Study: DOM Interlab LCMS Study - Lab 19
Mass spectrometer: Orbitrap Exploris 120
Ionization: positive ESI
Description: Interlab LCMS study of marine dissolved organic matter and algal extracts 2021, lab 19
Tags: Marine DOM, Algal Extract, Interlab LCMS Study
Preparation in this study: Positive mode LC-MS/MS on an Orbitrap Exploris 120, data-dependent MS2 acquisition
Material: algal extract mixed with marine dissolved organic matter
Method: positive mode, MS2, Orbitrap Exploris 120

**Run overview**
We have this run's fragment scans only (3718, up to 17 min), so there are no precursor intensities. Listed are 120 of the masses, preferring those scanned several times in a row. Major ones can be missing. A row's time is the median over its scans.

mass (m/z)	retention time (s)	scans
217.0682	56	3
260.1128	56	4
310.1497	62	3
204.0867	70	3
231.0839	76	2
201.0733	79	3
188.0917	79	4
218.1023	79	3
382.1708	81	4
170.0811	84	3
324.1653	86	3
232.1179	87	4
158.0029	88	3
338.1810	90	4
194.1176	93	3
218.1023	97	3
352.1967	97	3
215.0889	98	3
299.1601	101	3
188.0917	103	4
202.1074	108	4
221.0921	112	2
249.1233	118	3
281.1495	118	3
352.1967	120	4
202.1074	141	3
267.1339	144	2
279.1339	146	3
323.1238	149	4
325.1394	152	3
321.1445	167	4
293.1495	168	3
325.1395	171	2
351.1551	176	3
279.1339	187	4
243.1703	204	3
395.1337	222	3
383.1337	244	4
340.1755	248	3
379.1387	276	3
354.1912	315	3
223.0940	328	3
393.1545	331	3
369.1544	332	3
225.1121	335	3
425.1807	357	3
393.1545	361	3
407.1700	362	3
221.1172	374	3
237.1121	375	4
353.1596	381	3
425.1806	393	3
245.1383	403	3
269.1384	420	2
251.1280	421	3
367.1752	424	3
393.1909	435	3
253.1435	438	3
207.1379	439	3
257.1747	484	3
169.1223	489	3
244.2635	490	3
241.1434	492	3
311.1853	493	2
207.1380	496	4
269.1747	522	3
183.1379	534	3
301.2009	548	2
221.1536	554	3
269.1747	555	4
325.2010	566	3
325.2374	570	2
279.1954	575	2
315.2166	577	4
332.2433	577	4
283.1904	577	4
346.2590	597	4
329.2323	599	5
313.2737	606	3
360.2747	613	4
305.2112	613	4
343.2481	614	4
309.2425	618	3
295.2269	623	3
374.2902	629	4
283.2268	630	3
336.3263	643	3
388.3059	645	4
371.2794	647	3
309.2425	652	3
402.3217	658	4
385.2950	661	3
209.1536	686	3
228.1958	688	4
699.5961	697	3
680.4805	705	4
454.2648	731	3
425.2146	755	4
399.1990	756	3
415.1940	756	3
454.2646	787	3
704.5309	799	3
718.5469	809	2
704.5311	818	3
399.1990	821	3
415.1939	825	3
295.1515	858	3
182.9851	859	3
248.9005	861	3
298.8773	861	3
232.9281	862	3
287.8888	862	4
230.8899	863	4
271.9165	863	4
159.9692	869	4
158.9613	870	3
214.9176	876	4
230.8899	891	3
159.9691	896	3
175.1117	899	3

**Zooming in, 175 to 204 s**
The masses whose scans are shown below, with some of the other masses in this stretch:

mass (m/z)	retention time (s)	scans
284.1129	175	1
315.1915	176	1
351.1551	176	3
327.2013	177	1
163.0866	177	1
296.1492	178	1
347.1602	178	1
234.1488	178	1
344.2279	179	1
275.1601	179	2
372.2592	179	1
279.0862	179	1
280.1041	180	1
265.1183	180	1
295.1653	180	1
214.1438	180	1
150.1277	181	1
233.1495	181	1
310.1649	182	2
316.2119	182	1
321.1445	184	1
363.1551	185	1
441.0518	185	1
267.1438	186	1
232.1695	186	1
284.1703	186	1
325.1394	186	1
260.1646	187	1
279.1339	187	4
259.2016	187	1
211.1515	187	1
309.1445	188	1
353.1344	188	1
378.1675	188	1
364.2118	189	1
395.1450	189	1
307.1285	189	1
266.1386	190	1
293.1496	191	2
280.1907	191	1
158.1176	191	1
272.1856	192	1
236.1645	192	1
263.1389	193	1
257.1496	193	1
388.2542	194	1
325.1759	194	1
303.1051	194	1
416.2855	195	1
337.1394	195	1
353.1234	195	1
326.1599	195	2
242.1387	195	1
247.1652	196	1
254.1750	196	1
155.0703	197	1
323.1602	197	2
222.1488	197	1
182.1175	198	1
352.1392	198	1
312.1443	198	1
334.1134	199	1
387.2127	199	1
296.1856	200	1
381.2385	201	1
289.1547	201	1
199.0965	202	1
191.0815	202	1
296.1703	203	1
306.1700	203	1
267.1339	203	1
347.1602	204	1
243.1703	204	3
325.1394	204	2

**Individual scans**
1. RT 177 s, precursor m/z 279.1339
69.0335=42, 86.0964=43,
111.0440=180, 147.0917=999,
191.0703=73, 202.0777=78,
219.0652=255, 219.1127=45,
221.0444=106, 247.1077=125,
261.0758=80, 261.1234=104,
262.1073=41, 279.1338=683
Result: Assigned product ions: 219.0652 C12H11O4+, 147.0917 C9H11N2+, 111.0440 C6H7O2+. The ion is C14H19N2O4+. (p = 0.99)

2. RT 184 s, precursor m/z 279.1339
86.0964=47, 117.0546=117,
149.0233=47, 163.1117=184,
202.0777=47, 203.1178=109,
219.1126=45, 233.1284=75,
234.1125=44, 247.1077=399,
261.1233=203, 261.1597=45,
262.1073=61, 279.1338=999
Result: Peaks explained: 261.1233 C14H17N2O3+, 247.1077 C13H15N2O3+, 163.1117 C11H15O+, 117.0546 C5H9O3+. The ion is C14H19N2O4+. (p = 0.91)

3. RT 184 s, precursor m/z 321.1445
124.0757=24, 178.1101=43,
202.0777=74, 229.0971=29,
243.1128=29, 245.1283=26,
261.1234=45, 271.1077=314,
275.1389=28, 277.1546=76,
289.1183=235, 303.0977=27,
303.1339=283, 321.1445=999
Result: Peaks explained: 303.1339 C16H19N2O4+, 289.1183 C15H17N2O4+, 277.1546 C15H21N2O3+, 271.1077 C15H15N2O3+. The ion is C16H21N2O5+. (p = 1.00)

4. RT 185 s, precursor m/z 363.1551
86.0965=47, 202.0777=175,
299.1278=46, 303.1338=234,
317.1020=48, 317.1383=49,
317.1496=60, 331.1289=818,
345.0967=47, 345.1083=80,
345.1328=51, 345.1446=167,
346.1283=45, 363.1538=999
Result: Peaks explained: 345.1446 C18H21N2O5+, 331.1289 C17H19N2O5+, 317.1496 C17H21N2O4+, 317.1020 C17H17O6+, 303.1338 C16H19N2O4+, 86.0965 C5H12N+. Ion C18H23N2O6+, likely [M+H]+ of C18H22N2O6; structure open. (p = 0.84)

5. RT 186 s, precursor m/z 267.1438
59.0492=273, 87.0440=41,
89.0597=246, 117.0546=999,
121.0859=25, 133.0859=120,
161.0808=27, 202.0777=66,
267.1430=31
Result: Peaks explained: 117.0546 C5H9O3+, 59.0492 C3H7O+. Ion C11H23O7+, likely [M+H]+ of C11H22O7; structure open. (p = 1.00). Likely class: Carboxylic acids and derivatives.
Candidates for C11H22O7 [M+H]+, with the chance of each:
- COC(=O)COCCOCCOCCOCCO 0.26
- other 0.74

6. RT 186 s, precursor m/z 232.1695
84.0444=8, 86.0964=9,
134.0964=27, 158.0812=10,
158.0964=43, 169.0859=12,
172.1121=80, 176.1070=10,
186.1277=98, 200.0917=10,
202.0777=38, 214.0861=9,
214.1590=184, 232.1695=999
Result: Ion C15H22NO+, likely [M+H]+ of C15H21NO; structure open. (p = 0.76)

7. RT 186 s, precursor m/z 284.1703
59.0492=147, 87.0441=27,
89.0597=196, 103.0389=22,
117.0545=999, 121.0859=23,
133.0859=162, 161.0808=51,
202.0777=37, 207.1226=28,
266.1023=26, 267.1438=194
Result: Appears at about the same time as scan 5, and together they fit one molecule, C11H22O7, as [M+H]+ there and [M+NH4]+ here. Mass differences fit NH3 to 267.1438. Peaks explained: 117.0545 C5H9O3+, 89.0597 C4H9O2+. Tentatively COC(=O)COCCOCCOCCOCCO (C11H22O7, [M+NH4]+). (p = 0.69). Likely class: Carboxylic acids and derivatives.
Candidates for C11H22O7 [M+NH4]+, with the chance of each:
- COC(=O)COCCOCCOCCOCCO 0.69
- other 0.31

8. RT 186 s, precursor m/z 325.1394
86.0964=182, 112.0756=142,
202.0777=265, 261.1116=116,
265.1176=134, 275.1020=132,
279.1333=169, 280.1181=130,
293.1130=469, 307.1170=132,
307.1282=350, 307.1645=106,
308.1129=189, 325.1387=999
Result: Assigned product ions: 308.1129 C15H18NO6+, 307.1282 C15H19N2O5+, 293.1130 C14H17N2O5+, 86.0964 C5H12N+. The ion is C15H21N2O6+. (p = 1.00)

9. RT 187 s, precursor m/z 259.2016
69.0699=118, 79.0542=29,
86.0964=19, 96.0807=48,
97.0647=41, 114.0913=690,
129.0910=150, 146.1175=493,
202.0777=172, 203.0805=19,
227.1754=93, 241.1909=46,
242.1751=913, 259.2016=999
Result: Ion C13H27N2O3+, likely [M+H]+ of C13H26N2O3; structure open. (p = 0.97). Likely class: Fatty Acyls.
Candidates for C13H26N2O3 [M+H]+, with the chance of each:
- methyl 6-(6-aminohexanoylamino)hexanoate, COC(=O)CCCCCNC(=O)CCCCCN (in silico) 0.21
- other 0.79

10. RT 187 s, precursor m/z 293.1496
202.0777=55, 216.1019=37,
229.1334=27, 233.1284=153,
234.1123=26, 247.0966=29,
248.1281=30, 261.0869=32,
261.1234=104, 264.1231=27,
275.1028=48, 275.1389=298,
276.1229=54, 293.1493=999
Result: The ion is C15H21N2O4+. (p = 1.00)

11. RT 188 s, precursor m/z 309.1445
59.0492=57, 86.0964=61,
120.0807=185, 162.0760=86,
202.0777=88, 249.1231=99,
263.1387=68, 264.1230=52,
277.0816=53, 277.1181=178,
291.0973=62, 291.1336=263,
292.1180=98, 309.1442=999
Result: Fragment formulas: 291.1336 C15H19N2O4+, 277.1181 C14H17N2O4+, 120.0807 C8H10N+. The ion is C15H21N2O5+. (p = 1.00)

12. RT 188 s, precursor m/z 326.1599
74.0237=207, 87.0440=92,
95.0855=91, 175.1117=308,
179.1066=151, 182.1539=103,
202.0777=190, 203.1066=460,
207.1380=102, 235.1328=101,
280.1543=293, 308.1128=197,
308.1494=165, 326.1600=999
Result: Assigned ions: 308.1494 C16H22NO5+, 280.1543 C15H22NO4+, 203.1066 C13H15O2+, 179.1066 C11H15O2+, 175.1117 C12H15O+, 74.0237 C2H4NO2+. Ion C16H24NO6+, likely [M+H]+ of C16H23NO6; structure open. (p = 0.94) Likely class: Carboxylic acids and derivatives.

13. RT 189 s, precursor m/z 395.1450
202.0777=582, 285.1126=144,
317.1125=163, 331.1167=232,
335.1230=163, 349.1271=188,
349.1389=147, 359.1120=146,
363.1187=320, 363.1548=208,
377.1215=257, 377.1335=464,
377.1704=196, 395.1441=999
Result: Fragment formulas: 377.1335 C18H21N2O7+, 363.1187 C17H19N2O7+, 317.1125 C16H17N2O5+. The ion is C18H23N2O8+. (p = 0.96)

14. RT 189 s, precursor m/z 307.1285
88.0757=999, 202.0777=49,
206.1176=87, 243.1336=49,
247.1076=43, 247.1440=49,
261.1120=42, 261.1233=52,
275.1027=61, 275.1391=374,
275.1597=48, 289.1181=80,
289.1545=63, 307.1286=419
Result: Ion formula probably C15H19N2O5+. Possibly formed in the source. (p = 0.68)

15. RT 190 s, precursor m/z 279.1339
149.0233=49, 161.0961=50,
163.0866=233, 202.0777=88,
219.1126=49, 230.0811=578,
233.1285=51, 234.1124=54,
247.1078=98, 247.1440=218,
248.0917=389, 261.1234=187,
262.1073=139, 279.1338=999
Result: Ion formula probably C14H19N2O4+. (p = 0.82)

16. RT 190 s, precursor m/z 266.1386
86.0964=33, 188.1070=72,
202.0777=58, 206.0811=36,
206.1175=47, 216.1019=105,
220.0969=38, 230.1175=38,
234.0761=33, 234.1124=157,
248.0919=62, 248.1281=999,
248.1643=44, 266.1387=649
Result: The ion is C14H20NO4+. (p = 1.00)

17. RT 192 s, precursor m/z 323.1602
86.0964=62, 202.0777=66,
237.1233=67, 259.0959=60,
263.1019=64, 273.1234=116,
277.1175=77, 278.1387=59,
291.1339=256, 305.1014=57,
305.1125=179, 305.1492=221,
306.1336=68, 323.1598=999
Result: Assigned product ions: 306.1336 C16H20NO5+, 305.1492 C16H21N2O4+, 291.1339 C15H19N2O4+, 277.1175 C14H17N2O4+, 273.1234 C15H17N2O3+, 237.1233 C12H17N2O3+. The ion is C16H23N2O5+. (p = 0.99)

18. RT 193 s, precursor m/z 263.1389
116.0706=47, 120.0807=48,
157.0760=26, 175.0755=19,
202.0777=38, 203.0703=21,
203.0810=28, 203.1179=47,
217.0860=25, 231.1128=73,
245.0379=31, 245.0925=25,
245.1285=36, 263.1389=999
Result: Ion formula probably C14H19N2O3+. (p = 0.78)

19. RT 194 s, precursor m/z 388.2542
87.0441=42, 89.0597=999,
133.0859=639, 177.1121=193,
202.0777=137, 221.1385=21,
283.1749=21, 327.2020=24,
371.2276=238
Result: Fragment formulas: 371.2276 C16H35O9+, 177.1121 C8H17O4+, 133.0859 C6H13O3+, 89.0597 C4H9O2+. [M+NH4]+ of C16H34O9: Octaethylene glycol, OCCOCCOCCOCCOCCOCCOCCOCCO. (p = 0.90). Likely class: Organooxygen compounds.
Candidates for C16H34O9 [M+NH4]+, with the chance of each:
- Octaethylene glycol, OCCOCCOCCOCCOCCOCCOCCOCCO 0.90
- other 0.10

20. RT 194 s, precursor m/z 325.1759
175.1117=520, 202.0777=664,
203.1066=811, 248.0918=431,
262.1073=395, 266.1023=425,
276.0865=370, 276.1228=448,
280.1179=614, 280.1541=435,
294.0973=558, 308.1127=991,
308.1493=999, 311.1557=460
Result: Reads as metal adduct ion. (p = 0.56)

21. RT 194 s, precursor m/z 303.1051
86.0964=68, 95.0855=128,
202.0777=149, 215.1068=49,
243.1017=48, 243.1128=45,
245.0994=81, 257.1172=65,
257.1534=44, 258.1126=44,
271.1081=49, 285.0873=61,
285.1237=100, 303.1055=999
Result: Probably not a sample metabolite as such: calcium adduct ion, CaC11H23N2O3S+. (p = 0.54)

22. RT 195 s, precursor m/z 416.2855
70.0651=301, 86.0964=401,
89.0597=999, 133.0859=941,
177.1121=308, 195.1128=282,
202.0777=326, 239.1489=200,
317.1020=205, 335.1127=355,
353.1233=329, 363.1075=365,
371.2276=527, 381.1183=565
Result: Mass differences fit C2H7N to 371.2276. The ion is C18H42NO9+.

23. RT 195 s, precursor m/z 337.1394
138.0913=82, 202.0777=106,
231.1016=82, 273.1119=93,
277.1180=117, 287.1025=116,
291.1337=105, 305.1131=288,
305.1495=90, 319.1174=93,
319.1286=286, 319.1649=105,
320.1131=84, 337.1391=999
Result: Assigned ions: 319.1286 C16H19N2O5+, 305.1131 C15H17N2O5+, 277.1180 C14H17N2O4+. The ion is C16H21N2O6+. (p = 0.99)

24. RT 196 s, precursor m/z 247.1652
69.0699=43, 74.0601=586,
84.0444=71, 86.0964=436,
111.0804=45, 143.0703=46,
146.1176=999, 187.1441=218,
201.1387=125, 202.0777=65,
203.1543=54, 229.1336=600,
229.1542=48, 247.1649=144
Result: Peaks explained: 146.1176 C7H16NO2+, 74.0601 C3H8NO+. Ion C11H23N2O4+, likely [M+H]+ of C11H22N2O4; structure open. (p = 0.95).
Candidates for C11H22N2O4 [M+H]+, with the chance of each:
- COC(=O)C(CC(C)C)NC(=O)C(N)C(C)O (in silico) 0.10
- CCC(C)C(NC(=O)C(N)C(C)O)C(=O)OC (in silico) 0.03
- other 0.87

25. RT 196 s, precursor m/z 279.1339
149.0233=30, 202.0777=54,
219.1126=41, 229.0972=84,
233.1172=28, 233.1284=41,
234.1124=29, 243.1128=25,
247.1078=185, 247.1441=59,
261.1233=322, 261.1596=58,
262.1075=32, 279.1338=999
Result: Ion formula probably C14H19N2O4+. (p = 0.90)

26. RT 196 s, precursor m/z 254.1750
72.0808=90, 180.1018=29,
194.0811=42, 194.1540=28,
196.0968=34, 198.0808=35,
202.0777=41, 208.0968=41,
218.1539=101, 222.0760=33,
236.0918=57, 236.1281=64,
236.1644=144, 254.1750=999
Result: The ion is C14H24NO3+. (p = 0.99)

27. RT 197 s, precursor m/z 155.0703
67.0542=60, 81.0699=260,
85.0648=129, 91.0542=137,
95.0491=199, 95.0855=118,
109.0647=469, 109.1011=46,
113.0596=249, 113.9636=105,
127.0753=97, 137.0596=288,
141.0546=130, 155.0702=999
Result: Peaks explained: 137.0596 C8H9O2+, 109.0647 C7H9O+. The ion is C8H11O3+. (p = 0.99)

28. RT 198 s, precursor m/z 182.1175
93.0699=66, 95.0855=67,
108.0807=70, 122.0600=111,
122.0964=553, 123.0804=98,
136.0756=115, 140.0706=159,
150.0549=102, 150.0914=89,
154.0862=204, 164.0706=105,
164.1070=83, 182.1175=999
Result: The ion is C10H16NO2+. Possibly formed in the source. (p = 0.99)

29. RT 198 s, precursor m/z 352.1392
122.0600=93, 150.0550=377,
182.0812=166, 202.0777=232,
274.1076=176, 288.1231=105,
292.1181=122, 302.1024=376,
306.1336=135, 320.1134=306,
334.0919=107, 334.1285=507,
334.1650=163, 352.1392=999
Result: Ion C17H22NO7+, likely [M+H]+ of C17H21NO7; structure open. (p = 0.86)

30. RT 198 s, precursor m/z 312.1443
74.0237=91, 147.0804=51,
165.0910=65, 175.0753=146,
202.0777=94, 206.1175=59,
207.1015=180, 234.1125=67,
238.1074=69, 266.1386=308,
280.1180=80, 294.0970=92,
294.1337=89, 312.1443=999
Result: Assigned ions: 266.1386 C14H20NO4+, 207.1015 C12H15O3+, 175.0753 C11H11O2+. Ion C15H22NO6+, likely [M+H]+ of C15H21NO6; structure open. (p = 0.89).
Candidates for C15H21NO6 [M+H]+, with the chance of each:
- Domoic acid, CC(=CC=CC(C)C(=O)O)C1CNC(C(=O)O)C1CC(=O)O 0.21
- other 0.79

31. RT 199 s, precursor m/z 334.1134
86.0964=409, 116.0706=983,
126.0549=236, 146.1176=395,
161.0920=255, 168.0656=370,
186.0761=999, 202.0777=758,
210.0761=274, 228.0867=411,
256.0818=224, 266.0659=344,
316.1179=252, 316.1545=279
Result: Fragments with one fitting formula: 168.0656 C8H10NO3+, 161.0920 C6H13N2O3+, 146.1176 C7H16NO2+, 116.0706 C5H10NO2+, 86.0964 C5H12N+. Commonly read as 86.0964 (leucine or isoleucine immonium), though other structures fit. No confident formula. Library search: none.

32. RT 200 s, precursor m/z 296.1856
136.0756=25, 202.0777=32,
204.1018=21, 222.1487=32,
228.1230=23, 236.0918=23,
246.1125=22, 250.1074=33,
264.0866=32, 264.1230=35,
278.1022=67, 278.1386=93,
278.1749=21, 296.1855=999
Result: Mass differences fit H2O to 278.1749, C5H8 to 228.1230. Ion formula probably C16H26NO4+. This spectrum alone may not be enough to confirm it.

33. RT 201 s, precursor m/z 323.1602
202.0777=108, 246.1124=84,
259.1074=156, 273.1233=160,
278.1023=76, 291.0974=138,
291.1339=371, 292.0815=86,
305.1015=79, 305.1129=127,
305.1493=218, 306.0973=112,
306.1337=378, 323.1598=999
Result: Assigned product ions: 306.1337 C16H20NO5+, 291.1339 C15H19N2O4+. The ion is C16H23N2O5+. (p = 0.91)

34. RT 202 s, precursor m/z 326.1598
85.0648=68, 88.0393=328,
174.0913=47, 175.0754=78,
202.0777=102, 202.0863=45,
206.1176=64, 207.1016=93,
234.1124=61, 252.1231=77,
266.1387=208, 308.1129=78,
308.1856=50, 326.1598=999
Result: Mass differences fit C2H4O2 to 266.1387. Assigned product ions: 266.1387 C14H20NO4+, 252.1231 C13H18NO4+, 207.1016 C12H15O3+, 175.0754 C11H11O2+, 88.0393 C3H6NO2+, 85.0648 C5H9O+. Ion C16H24NO6+, likely [M+H]+ of C16H23NO6; structure open. (p = 0.71)

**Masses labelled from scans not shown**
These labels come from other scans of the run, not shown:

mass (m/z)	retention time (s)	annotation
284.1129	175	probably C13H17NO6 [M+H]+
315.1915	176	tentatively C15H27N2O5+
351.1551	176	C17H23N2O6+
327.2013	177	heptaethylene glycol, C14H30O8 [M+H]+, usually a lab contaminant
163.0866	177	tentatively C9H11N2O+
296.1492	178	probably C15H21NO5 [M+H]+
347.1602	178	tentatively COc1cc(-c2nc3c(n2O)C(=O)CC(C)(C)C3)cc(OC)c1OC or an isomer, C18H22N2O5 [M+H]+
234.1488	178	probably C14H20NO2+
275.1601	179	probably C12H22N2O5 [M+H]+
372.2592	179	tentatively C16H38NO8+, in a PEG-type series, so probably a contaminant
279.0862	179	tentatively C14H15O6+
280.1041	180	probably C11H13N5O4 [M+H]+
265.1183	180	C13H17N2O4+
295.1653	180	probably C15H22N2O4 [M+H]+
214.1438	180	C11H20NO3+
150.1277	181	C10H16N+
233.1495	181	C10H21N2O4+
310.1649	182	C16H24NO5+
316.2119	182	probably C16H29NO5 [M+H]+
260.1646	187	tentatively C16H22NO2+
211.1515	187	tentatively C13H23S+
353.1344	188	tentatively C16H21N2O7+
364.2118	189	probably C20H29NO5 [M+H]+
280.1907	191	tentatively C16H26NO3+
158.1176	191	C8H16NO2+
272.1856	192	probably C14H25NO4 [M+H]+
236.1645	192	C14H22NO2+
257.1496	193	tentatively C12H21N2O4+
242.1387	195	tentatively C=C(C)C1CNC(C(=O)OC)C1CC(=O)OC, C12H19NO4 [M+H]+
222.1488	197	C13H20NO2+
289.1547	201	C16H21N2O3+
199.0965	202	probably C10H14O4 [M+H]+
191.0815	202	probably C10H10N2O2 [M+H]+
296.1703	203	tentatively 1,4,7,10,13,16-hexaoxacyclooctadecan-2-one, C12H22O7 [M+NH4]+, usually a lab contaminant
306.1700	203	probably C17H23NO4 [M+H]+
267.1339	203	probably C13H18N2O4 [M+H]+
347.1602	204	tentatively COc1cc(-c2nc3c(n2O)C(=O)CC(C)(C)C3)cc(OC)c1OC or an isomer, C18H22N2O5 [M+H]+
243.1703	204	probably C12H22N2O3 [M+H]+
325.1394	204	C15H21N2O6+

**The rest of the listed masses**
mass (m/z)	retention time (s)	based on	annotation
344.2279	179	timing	probably [M+NH4]+ of the molecule that gives 327.2013 (heptaethylene glycol), usually a lab contaminant
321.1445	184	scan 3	C16H21N2O5+
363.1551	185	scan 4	probably C18H22N2O6 [M+H]+
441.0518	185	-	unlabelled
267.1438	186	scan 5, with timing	probably [M+H]+ of the molecule that gives 284.1703 (tentatively COC(=O)COCCOCCOCCOCCO), usually a lab contaminant
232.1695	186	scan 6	probably C15H21NO [M+H]+
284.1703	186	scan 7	tentatively COC(=O)COCCOCCOCCOCCO, C11H22O7 [M+NH4]+, usually a lab contaminant
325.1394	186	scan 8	C15H21N2O6+
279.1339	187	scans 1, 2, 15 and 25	C14H19N2O4+
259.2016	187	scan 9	probably C13H26N2O3 [M+H]+
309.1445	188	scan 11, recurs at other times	C15H21N2O5+ (perhaps background, or a peak's tail)
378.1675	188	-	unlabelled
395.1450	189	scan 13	C18H23N2O8+
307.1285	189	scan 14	tentatively C15H19N2O5+
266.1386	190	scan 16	C14H20NO4+
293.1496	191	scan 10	C15H21N2O4+
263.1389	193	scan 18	tentatively C14H19N2O3+
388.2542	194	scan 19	Octaethylene glycol, C16H34O9 [M+NH4]+, usually a lab contaminant
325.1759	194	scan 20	probably a metal adduct ion
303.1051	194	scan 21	probably a calcium adduct ion
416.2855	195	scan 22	probably C18H42NO9+, in a PEG-type series, so probably a contaminant
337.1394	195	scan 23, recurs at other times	C16H21N2O6+ (perhaps background, or a peak's tail)
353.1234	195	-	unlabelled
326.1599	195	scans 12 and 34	probably C16H23NO6 [M+H]+
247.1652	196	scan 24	probably C11H22N2O4 [M+H]+
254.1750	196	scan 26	C14H24NO3+
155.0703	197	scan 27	C8H11O3+
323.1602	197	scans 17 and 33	C16H23N2O5+
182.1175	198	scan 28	C10H16NO2+
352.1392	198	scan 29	probably C17H21NO7 [M+H]+
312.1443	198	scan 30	probably C15H21NO6 [M+H]+
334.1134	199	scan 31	unlabelled
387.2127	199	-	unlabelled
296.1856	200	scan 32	tentatively C16H26NO4+
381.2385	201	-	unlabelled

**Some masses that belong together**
- At 177 s, 2 masses probably come from one molecule, heptaethylene glycol (C14H30O8), usually a lab contaminant: 327.2013 [M+H]+ and 344.2279 [M+NH4]+.
- At 186 s, 2 masses probably come from one molecule, tentatively COC(=O)COCCOCCOCCOCCO (C11H22O7), usually a lab contaminant: 284.1703 [M+NH4]+ and 267.1438 [M+H]+.